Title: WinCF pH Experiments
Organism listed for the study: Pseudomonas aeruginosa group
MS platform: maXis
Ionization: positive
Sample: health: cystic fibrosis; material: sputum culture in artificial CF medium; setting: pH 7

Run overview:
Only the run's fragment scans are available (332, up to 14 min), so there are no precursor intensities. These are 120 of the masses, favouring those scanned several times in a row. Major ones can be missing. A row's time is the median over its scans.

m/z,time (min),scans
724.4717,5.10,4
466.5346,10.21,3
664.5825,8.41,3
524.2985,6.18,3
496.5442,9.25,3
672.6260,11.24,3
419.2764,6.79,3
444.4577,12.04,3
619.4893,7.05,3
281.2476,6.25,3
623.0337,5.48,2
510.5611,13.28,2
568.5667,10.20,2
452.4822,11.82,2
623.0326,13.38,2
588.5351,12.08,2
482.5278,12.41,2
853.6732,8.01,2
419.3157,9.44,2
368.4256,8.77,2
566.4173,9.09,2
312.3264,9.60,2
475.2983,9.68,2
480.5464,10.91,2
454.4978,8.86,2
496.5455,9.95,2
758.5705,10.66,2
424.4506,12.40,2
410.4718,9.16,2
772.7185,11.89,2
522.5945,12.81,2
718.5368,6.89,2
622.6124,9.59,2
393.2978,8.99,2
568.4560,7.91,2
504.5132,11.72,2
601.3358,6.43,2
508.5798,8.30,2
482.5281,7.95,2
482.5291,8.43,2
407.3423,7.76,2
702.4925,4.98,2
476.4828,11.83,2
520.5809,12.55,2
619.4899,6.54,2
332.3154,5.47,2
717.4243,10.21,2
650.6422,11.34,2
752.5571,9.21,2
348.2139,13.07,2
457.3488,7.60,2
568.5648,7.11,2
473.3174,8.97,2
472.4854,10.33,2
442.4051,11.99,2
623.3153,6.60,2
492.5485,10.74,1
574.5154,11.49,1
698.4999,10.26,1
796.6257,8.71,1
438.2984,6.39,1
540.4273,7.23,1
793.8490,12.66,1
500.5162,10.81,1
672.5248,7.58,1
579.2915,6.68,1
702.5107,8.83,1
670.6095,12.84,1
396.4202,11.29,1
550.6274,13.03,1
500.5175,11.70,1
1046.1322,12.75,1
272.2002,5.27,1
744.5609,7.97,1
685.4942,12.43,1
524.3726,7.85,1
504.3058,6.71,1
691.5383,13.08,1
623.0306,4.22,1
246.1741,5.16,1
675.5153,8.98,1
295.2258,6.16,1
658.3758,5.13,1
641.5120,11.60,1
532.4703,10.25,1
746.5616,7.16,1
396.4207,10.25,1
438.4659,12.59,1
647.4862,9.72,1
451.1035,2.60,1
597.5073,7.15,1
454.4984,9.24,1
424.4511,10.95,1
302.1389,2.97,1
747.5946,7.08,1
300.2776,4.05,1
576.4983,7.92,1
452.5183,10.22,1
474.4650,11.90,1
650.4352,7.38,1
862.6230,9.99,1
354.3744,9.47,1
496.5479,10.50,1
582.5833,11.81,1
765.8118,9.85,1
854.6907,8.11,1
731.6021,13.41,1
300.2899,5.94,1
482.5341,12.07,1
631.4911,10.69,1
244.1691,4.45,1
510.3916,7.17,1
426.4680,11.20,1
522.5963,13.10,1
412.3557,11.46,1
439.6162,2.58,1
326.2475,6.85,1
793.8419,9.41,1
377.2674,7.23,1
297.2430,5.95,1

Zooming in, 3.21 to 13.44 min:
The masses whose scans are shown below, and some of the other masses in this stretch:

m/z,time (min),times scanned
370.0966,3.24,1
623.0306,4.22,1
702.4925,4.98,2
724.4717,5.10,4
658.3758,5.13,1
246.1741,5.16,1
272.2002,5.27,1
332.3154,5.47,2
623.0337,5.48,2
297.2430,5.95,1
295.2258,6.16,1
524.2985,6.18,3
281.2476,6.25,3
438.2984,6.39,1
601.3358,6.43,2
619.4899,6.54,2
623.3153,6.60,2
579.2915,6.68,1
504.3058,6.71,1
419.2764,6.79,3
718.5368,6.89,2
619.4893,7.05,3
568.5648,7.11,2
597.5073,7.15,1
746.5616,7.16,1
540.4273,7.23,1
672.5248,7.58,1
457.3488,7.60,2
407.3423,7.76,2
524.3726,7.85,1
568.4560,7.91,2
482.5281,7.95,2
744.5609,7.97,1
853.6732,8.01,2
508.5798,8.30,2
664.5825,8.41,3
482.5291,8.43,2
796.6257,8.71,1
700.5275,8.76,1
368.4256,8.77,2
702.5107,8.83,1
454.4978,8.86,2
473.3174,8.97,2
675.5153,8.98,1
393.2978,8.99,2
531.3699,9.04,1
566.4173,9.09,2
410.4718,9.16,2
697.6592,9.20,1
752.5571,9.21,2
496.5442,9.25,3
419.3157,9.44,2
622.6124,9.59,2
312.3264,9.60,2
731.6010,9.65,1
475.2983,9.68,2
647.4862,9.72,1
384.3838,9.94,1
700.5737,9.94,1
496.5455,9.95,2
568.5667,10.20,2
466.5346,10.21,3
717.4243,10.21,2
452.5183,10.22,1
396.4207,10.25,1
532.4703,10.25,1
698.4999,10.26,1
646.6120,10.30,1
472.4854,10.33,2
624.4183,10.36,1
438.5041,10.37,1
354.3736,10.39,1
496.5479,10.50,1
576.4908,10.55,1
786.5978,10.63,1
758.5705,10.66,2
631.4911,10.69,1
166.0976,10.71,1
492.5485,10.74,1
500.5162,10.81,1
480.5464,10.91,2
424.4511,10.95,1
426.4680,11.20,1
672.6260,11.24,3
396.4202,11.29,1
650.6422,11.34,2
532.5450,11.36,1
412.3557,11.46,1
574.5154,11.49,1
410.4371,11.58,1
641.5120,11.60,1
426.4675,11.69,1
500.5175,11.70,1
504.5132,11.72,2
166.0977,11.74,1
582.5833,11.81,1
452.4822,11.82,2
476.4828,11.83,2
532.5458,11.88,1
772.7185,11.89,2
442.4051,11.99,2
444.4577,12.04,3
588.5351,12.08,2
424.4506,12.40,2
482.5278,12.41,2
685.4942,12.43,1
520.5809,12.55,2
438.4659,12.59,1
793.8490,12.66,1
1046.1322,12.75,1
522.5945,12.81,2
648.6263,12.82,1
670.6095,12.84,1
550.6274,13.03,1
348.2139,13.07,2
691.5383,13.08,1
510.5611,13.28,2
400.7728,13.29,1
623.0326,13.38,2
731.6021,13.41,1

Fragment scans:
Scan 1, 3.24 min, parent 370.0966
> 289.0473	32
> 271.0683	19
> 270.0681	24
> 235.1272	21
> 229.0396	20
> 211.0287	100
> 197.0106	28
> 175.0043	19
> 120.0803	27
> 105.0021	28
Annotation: By mass alone: 120.0803 C8H10N+.

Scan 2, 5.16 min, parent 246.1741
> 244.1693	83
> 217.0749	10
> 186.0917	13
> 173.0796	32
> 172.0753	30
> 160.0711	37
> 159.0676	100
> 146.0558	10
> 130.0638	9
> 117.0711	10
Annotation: No confident match or formula.

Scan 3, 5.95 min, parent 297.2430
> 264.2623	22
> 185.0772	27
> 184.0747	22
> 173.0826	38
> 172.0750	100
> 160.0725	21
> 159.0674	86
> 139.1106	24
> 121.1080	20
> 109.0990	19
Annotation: Best ion formula, uncertain: C18H33O3+. Some main peaks are unassigned, so the spectrum may be mixed.

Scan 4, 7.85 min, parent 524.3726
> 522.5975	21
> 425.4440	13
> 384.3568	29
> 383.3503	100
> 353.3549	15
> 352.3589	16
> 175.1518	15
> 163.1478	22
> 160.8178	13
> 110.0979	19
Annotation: Lipid: LPE 21:0 (C26H54NO7P, [M+H]+).
Annotated peaks:
- 163.1478 = C12H19+
- 352.3589 = C23H46NO+ loss of C3H9O6P
- 383.3503 = C24H47O3+ loss of C2H8NO4P

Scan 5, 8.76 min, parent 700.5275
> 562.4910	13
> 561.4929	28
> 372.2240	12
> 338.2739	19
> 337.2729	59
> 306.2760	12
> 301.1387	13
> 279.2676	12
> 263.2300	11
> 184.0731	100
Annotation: Best ion formula, uncertain: C39H75NO7P+. Estimated probability 0.60. Class: Glycerophospholipids.
Annotated peaks:
- 184.0731 = C5H15NO4P+
- 279.2676 = C19H35O+
- 301.1387 = C11H26O7P+
- 337.2729 = C21H37O3+

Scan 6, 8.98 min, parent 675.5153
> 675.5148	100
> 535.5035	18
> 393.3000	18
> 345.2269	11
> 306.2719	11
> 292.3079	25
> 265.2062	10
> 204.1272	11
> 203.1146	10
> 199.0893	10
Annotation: Best ion formula, uncertain: C39H72NaO7+. Another ion of the same compound would help confirm this.

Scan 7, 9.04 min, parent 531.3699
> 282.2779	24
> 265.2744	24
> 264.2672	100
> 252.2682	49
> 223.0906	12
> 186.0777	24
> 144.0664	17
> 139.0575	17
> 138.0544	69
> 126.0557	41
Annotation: By mass alone: 144.0664 C6H10NO3+, 126.0557 C6H8NO2+.

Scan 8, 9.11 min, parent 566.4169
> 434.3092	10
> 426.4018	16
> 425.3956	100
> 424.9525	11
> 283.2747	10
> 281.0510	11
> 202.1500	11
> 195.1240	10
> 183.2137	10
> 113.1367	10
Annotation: Lipid: LPE 24:0 (C29H60NO7P, [M+H]+). The spectrum gives chain length, not branching or attachment site.
Annotated peaks:
- 195.1240 = C11H17NO2+•
- 425.3956 = C27H53O3+ loss of C2H8NO4P

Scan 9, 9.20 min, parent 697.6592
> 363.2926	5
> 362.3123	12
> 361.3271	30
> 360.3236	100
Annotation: Ion formula C44H86N2NaO2+; adduct and structure open. Another ion of the same compound would help confirm this. Estimated probability 0.94.

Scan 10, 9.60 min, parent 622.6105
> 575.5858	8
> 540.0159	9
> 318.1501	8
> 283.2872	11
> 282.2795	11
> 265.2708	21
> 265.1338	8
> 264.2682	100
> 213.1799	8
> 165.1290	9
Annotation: The fragments point to ceramide: Cer 18:1;O2/22:0, C40H79NO3, [M+H]+.
Annotated peaks:
- 264.2682 = C18H34N+
- 282.2795 = C18H36NO+

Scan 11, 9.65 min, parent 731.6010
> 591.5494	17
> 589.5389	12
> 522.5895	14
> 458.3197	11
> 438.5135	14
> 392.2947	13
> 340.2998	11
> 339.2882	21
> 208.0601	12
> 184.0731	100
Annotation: Best ion formula, uncertain: C41H84N2O6P+. A better scan would help confirm this. Estimated probability 0.72.
Annotated peaks:
- 184.0731 = C5H15NO4P+
- 339.2882 = C21H39O3+
- 340.2998 = C24H38N+
- 392.2947 = C27H38NO+

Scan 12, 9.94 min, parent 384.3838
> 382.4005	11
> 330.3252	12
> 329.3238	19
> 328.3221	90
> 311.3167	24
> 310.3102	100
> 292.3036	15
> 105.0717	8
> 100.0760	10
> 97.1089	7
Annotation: Ion formula C24H50NO2+; adduct and structure open. Estimated probability 0.94.
Annotated peaks:
- 100.0760 = C5H10NO+
- 310.3102 = C20H40NO+ loss of C4H10O
- 328.3221 = C20H42NO2+ loss of C4H8

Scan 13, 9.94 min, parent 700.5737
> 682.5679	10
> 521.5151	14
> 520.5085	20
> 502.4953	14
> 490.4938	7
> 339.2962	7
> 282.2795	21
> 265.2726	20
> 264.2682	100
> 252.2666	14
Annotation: Lipid: HexCer 18:1;O2/16:0 (C40H77NO8, [M+H]+). Double-bond positions are not determined.
Annotated peaks:
- 252.2666 = C17H34N+
- 264.2682 = C18H34N+
- 282.2795 = C18H36NO+
- 502.4953 = C34H64NO+ loss of C6H14O7
- 520.5085 = C34H66NO2+ loss of C6H12O6

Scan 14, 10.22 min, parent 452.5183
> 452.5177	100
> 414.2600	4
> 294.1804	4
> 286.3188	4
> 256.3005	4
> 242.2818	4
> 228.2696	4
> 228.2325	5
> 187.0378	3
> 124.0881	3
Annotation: Best ion formula, uncertain: C31H66N+.

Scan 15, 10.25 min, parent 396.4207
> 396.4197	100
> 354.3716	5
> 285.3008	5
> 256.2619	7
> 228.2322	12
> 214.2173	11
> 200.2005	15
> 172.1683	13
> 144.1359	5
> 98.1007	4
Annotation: Best ion formula, uncertain: C26H54NO+.

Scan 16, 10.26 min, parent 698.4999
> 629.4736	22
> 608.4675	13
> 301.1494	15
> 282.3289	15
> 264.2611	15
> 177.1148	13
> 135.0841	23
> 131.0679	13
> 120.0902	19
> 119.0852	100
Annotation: Best ion formula, uncertain: C42H68NO7+. Estimated probability 0.63.
Annotated peaks:
- 119.0852 = C9H11+
- 608.4675 = C39H62NO4+ loss of C3H6O3
- 629.4736 = C39H65O6+ loss of C3H3NO

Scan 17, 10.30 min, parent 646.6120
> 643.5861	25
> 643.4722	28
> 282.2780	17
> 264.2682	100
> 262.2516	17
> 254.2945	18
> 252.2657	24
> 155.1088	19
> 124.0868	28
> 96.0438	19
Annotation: Cer 18:1;O2/24:2, C42H79NO3, [M+H]+; ceramide by its class-specific fragments. Double-bond positions are not determined.
Annotated peaks:
- 96.0438 = C5H6NO+
- 262.2516 = C18H32N+
- 264.2682 = C18H34N+
- 282.2780 = C18H36NO+

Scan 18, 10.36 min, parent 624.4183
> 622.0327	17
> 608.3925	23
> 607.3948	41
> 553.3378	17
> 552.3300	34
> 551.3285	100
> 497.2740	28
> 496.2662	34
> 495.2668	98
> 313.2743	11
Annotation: Tentative formulas, best first: C33H58N3O8+, score 0.15.

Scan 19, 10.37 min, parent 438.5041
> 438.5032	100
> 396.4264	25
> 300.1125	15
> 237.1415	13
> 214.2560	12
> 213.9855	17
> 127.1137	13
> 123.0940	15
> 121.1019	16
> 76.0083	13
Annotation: Best ion formula, uncertain: C30H64N+. A better scan would help confirm this. Some main peaks are unassigned, so the spectrum may be mixed.

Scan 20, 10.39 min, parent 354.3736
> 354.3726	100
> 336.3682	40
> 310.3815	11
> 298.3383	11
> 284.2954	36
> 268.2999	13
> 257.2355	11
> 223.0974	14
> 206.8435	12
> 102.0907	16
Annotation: Ion formula C23H48NO+; adduct and structure open. A better scan would help confirm this.

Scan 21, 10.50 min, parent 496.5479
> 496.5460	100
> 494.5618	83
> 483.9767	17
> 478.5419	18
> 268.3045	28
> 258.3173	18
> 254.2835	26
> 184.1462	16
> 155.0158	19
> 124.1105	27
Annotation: Best ion formula, uncertain: C33H70NO+. A better scan would help confirm this. Some main peaks are unassigned, so the spectrum may be mixed.

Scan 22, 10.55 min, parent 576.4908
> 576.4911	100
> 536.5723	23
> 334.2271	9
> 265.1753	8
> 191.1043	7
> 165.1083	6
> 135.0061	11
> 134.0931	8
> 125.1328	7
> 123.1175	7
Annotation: By mass alone: 125.1328 C9H17+, 123.1175 C9H15+.

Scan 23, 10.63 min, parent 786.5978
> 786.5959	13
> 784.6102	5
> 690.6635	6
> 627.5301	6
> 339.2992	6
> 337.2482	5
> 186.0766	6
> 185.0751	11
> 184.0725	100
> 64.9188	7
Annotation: phosphatidylcholine; PC 36:2; C44H84NO8P; [M+H]+.
Annotated peaks:
- 184.0725 = C5H15NO4P+
- 337.2482 = C17H38O4P+
- 627.5301 = C41H71O4+
- 786.5959 = precursor

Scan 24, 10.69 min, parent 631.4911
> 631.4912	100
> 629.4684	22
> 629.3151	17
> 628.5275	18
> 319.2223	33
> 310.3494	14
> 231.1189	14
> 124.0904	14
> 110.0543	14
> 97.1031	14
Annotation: Best ion formula, uncertain: C37H68NaO6+. Some main peaks are unassigned, so the spectrum may be mixed.

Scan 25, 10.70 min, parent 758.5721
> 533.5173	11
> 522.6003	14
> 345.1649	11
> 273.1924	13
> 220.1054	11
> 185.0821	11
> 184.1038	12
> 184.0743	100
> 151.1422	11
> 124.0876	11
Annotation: Lipid: PC 34:2 (C42H80NO8P, [M+H]+).

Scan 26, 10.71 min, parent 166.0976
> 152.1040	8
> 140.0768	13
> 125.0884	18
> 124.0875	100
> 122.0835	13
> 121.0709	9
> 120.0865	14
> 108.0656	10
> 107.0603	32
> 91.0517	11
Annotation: C8H12N3O+; most likely C8H11N3O as [M+H]+. No structure assigned. Estimated probability 0.89. Class: Organonitrogen compounds. A better scan would help confirm this.
Annotated peaks:
- 107.0603 = C6H7N2+ loss of C2H5NO
- 122.0835 = C7H10N2+•
- 124.0875 = C6H10N3+ loss of C2H2O

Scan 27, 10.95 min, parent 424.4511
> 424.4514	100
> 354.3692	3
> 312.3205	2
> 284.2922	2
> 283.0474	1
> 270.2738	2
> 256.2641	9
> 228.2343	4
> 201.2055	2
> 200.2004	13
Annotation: C28H58NO+; most likely C28H57NO as [M+H]+. No structure assigned. Estimated probability 0.87.
Annotated peaks:
- 200.2004 = C12H26NO+
- 256.2641 = C16H34NO+ loss of C12H24
- 424.4514 = precursor

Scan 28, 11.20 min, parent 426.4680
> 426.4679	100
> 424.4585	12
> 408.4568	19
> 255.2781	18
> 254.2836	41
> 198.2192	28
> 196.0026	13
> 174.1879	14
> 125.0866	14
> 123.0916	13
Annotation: Best ion formula, uncertain: C28H60NO+.

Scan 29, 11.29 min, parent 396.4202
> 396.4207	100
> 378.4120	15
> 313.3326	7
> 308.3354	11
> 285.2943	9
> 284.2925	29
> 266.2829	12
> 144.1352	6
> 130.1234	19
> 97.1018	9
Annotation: Best ion formula, uncertain: C26H54NO+.

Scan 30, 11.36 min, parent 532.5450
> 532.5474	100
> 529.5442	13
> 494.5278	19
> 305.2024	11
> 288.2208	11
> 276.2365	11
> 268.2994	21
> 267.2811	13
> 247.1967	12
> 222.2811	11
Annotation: Best ion formula, uncertain: C36H70NO+.

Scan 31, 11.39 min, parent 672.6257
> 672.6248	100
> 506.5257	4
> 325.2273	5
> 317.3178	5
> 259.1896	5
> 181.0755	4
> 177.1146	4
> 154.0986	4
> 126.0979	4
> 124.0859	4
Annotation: Best ion formula, uncertain: C42H83NNaO3+. Another ion of the same compound would help confirm this.

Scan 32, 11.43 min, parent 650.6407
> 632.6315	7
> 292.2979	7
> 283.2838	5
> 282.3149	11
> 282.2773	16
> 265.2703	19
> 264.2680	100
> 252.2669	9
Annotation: Level 3: Cer 18:1;O2/24:0 | C42H83NO3 | [M+H]+. Double-bond positions are not determined.
Annotated peaks:
- 252.2669 = C17H34N+
- 264.2680 = C18H34N+
- 282.2773 = C18H36NO+
- 282.3149 = C19H40N+
- 292.2979 = C20H38N+
- 632.6315 = C42H82NO2+ loss of H2O

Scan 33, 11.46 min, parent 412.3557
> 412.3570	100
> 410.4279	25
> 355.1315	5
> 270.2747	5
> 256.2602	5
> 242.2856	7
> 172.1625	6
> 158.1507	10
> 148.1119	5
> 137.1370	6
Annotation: By mass alone: 148.1119 C10H14N+.

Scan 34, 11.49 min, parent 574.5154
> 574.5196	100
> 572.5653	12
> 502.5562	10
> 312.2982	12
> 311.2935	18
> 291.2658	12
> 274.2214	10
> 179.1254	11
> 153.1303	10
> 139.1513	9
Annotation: Best ion formula, uncertain: C35H69NNaO3+. Another ion of the same compound would help confirm this.

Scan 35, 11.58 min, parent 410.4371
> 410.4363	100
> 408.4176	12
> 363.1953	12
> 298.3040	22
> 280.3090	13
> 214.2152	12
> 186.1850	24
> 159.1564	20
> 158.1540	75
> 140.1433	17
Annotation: Best ion formula, uncertain: C27H56NO+. A better scan would help confirm this.

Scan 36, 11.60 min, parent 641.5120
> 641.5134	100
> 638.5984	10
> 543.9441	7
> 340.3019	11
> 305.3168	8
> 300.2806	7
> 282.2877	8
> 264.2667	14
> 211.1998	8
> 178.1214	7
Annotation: Best ion formula, uncertain: C39H70NaO5+. Another ion of the same compound would help confirm this.

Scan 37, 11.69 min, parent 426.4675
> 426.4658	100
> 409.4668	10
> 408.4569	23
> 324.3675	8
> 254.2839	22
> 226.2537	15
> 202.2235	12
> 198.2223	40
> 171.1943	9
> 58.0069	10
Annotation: Best ion formula, uncertain: C28H60NO+.

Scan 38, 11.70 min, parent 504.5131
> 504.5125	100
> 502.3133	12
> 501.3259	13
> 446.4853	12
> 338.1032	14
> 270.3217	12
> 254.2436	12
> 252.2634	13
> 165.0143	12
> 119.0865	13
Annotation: Best ion formula, uncertain: C32H67NNaO+. Another ion of the same compound would help confirm this. Some main peaks are unassigned, so the spectrum may be mixed.

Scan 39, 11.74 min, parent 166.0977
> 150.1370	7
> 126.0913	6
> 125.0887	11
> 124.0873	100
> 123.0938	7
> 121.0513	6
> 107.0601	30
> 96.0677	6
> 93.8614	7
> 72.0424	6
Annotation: C8H12N3O+; most likely C8H11N3O as [M+H]+. No structure assigned. A better scan would help confirm this. Estimated probability 0.85.
Chance of each structure for C8H11N3O [M+H]+:
- CC(=O)Nc1nc(N)ccc1C (in silico): 0.06
- CC(=O)Nc1cc(C)cc(N)n1 (in silico): 0.05
- CC(=O)Nc1ccc(C)c(N)n1 (in silico): 0.05
- none of these: 0.84
Annotated peaks:
- 107.0601 = C6H7N2+ loss of C2H5NO
- 124.0873 = C6H10N3+ loss of C2H2O

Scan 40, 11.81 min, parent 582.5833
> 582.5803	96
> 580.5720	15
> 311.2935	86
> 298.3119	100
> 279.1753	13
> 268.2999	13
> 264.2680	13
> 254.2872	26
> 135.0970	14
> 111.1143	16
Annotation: Tentative formulas, best first: C37H76NO3+, score 0.49.

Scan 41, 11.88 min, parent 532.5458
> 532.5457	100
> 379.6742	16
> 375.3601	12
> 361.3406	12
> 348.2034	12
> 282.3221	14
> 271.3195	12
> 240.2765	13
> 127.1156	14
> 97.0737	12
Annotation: Best ion formula, uncertain: C34H71NNaO+. Another ion of the same compound would help confirm this. Some main peaks are unassigned, so the spectrum may be mixed.

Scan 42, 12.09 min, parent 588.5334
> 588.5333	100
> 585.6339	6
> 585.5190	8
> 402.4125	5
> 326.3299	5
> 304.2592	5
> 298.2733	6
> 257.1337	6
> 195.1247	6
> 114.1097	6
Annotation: Ion formula C36H71NNaO3+; adduct and structure open. Another ion of the same compound would help confirm this.

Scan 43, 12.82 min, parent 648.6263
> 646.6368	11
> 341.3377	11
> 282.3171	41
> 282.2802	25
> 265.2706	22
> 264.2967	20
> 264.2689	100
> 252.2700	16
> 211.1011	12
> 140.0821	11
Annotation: Fragments are those of a ceramide. Mass fits Cer 18:1;O2/24:1, C42H81NO3, as [M+H]+.
Annotated peaks:
- 264.2689 = C18H34N+
- 282.2802 = C18H36NO+

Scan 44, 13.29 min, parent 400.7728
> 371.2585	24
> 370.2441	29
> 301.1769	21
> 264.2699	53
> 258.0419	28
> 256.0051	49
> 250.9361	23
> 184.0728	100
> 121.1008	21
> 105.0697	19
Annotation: By mass alone: 121.1008 C9H13+, 105.0697 C8H9+.

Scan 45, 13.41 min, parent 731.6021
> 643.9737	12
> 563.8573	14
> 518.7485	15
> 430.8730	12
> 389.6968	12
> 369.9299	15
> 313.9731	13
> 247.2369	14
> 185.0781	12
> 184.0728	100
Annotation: sphingomyelin; SM 36:1;O2; C41H83N2O6P; [M+H]+.
Annotated peaks:
- 184.0728 = C5H15NO4P+
- 247.2369 = C13H31N2O2+

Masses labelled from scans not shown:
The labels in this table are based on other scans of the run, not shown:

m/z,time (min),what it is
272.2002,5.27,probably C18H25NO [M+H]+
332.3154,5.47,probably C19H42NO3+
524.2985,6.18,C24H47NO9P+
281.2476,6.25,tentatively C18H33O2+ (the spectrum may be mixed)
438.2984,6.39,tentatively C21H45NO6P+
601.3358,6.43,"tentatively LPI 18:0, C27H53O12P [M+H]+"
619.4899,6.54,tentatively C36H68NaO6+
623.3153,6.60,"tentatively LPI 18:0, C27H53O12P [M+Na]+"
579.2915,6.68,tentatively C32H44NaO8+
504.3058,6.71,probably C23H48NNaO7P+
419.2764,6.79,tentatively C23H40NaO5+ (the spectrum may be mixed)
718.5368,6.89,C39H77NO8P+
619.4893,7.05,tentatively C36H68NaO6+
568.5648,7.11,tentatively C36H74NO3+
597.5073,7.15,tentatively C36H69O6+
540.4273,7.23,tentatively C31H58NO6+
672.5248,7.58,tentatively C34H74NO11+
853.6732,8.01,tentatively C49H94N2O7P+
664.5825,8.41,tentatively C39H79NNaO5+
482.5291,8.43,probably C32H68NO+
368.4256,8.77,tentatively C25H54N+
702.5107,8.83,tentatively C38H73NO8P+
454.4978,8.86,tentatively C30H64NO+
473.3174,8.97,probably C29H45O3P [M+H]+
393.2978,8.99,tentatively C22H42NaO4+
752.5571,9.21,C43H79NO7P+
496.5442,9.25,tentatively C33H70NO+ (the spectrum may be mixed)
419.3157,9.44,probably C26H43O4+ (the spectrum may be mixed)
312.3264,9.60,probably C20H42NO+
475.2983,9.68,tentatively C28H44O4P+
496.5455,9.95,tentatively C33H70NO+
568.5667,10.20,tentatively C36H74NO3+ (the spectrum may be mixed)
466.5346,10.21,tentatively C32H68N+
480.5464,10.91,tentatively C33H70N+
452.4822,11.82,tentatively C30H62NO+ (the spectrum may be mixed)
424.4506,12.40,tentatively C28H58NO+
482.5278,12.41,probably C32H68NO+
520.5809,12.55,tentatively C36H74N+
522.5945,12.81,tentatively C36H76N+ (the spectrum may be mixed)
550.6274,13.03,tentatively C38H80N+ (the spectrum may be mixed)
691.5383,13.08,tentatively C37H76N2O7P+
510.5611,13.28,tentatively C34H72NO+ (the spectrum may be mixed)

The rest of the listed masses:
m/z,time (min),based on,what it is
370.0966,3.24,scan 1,unknown
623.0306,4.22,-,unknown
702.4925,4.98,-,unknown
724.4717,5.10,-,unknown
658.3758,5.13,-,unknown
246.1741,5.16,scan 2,unknown
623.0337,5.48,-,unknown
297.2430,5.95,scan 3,tentatively C18H33O3+ (the spectrum may be mixed)
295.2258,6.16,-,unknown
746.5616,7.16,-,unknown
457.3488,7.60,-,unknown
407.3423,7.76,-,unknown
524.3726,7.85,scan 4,"LPE 21:0, C26H54NO7P [M+H]+"
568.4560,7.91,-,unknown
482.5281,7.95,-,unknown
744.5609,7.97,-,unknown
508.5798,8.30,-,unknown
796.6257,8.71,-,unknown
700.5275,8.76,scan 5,tentatively C39H75NO7P+
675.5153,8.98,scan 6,tentatively C39H72NaO7+
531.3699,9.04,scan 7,unknown
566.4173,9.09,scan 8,"LPE 24:0, C29H60NO7P [M+H]+"
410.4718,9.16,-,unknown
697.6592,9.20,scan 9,probably C44H86N2NaO2+
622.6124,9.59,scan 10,"Cer 18:1;O2/22:0, C40H79NO3 [M+H]+"
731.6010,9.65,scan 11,tentatively C41H84N2O6P+
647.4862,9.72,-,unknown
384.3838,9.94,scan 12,C24H50NO2+
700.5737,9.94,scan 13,"HexCer 18:1;O2/16:0, C40H77NO8 [M+H]+"
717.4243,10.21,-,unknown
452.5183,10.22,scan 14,tentatively C31H66N+
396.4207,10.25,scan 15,tentatively C26H54NO+
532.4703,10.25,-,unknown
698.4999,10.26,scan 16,tentatively C42H68NO7+
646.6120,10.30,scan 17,"Cer 18:1;O2/24:2, C42H79NO3 [M+H]+"
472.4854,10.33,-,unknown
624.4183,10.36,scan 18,unknown
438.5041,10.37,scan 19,tentatively C30H64N+ (the spectrum may be mixed)
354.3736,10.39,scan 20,probably C23H48NO+
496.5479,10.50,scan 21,tentatively C33H70NO+ (the spectrum may be mixed)
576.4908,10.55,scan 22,unknown
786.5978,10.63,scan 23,"PC 36:2, C44H84NO8P [M+H]+"
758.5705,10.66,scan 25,"PC 34:2, C42H80NO8P [M+H]+"
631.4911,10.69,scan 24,tentatively C37H68NaO6+ (the spectrum may be mixed)
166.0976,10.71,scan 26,probably C8H11N3O [M+H]+
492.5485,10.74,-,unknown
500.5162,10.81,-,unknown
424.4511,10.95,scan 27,probably C28H57NO [M+H]+
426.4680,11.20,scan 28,tentatively C28H60NO+
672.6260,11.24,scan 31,tentatively C42H83NNaO3+
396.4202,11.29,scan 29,tentatively C26H54NO+
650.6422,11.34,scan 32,"Cer 18:1;O2/24:0, C42H83NO3 [M+H]+"
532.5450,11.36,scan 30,tentatively C36H70NO+
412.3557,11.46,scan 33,unknown
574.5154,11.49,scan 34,tentatively C35H69NNaO3+
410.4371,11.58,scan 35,tentatively C27H56NO+
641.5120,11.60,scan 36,tentatively C39H70NaO5+
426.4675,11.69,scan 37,tentatively C28H60NO+
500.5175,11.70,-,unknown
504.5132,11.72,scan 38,tentatively C32H67NNaO+ (the spectrum may be mixed)
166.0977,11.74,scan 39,probably C8H11N3O [M+H]+
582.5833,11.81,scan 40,unknown
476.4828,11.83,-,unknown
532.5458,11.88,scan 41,tentatively C34H71NNaO+ (the spectrum may be mixed)
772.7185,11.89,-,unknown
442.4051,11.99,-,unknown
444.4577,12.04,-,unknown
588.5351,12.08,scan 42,probably C36H71NNaO3+
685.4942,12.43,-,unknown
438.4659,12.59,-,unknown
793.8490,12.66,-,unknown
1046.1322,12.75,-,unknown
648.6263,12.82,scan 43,"Cer 18:1;O2/24:1, C42H81NO3 [M+H]+"
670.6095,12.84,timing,probably [M+Na]+ of the molecule that gives 648.6263 (Cer 18:1;O2/24:1)
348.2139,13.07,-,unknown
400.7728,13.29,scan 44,unknown
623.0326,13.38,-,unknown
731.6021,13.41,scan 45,"SM 36:1;O2, C41H83N2O6P [M+H]+"

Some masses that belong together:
- At 12.82 min, 2 masses probably come from one molecule, Cer 18:1;O2/24:1 (C42H81NO3): 648.6263 [M+H]+ and 670.6095 [M+Na]+.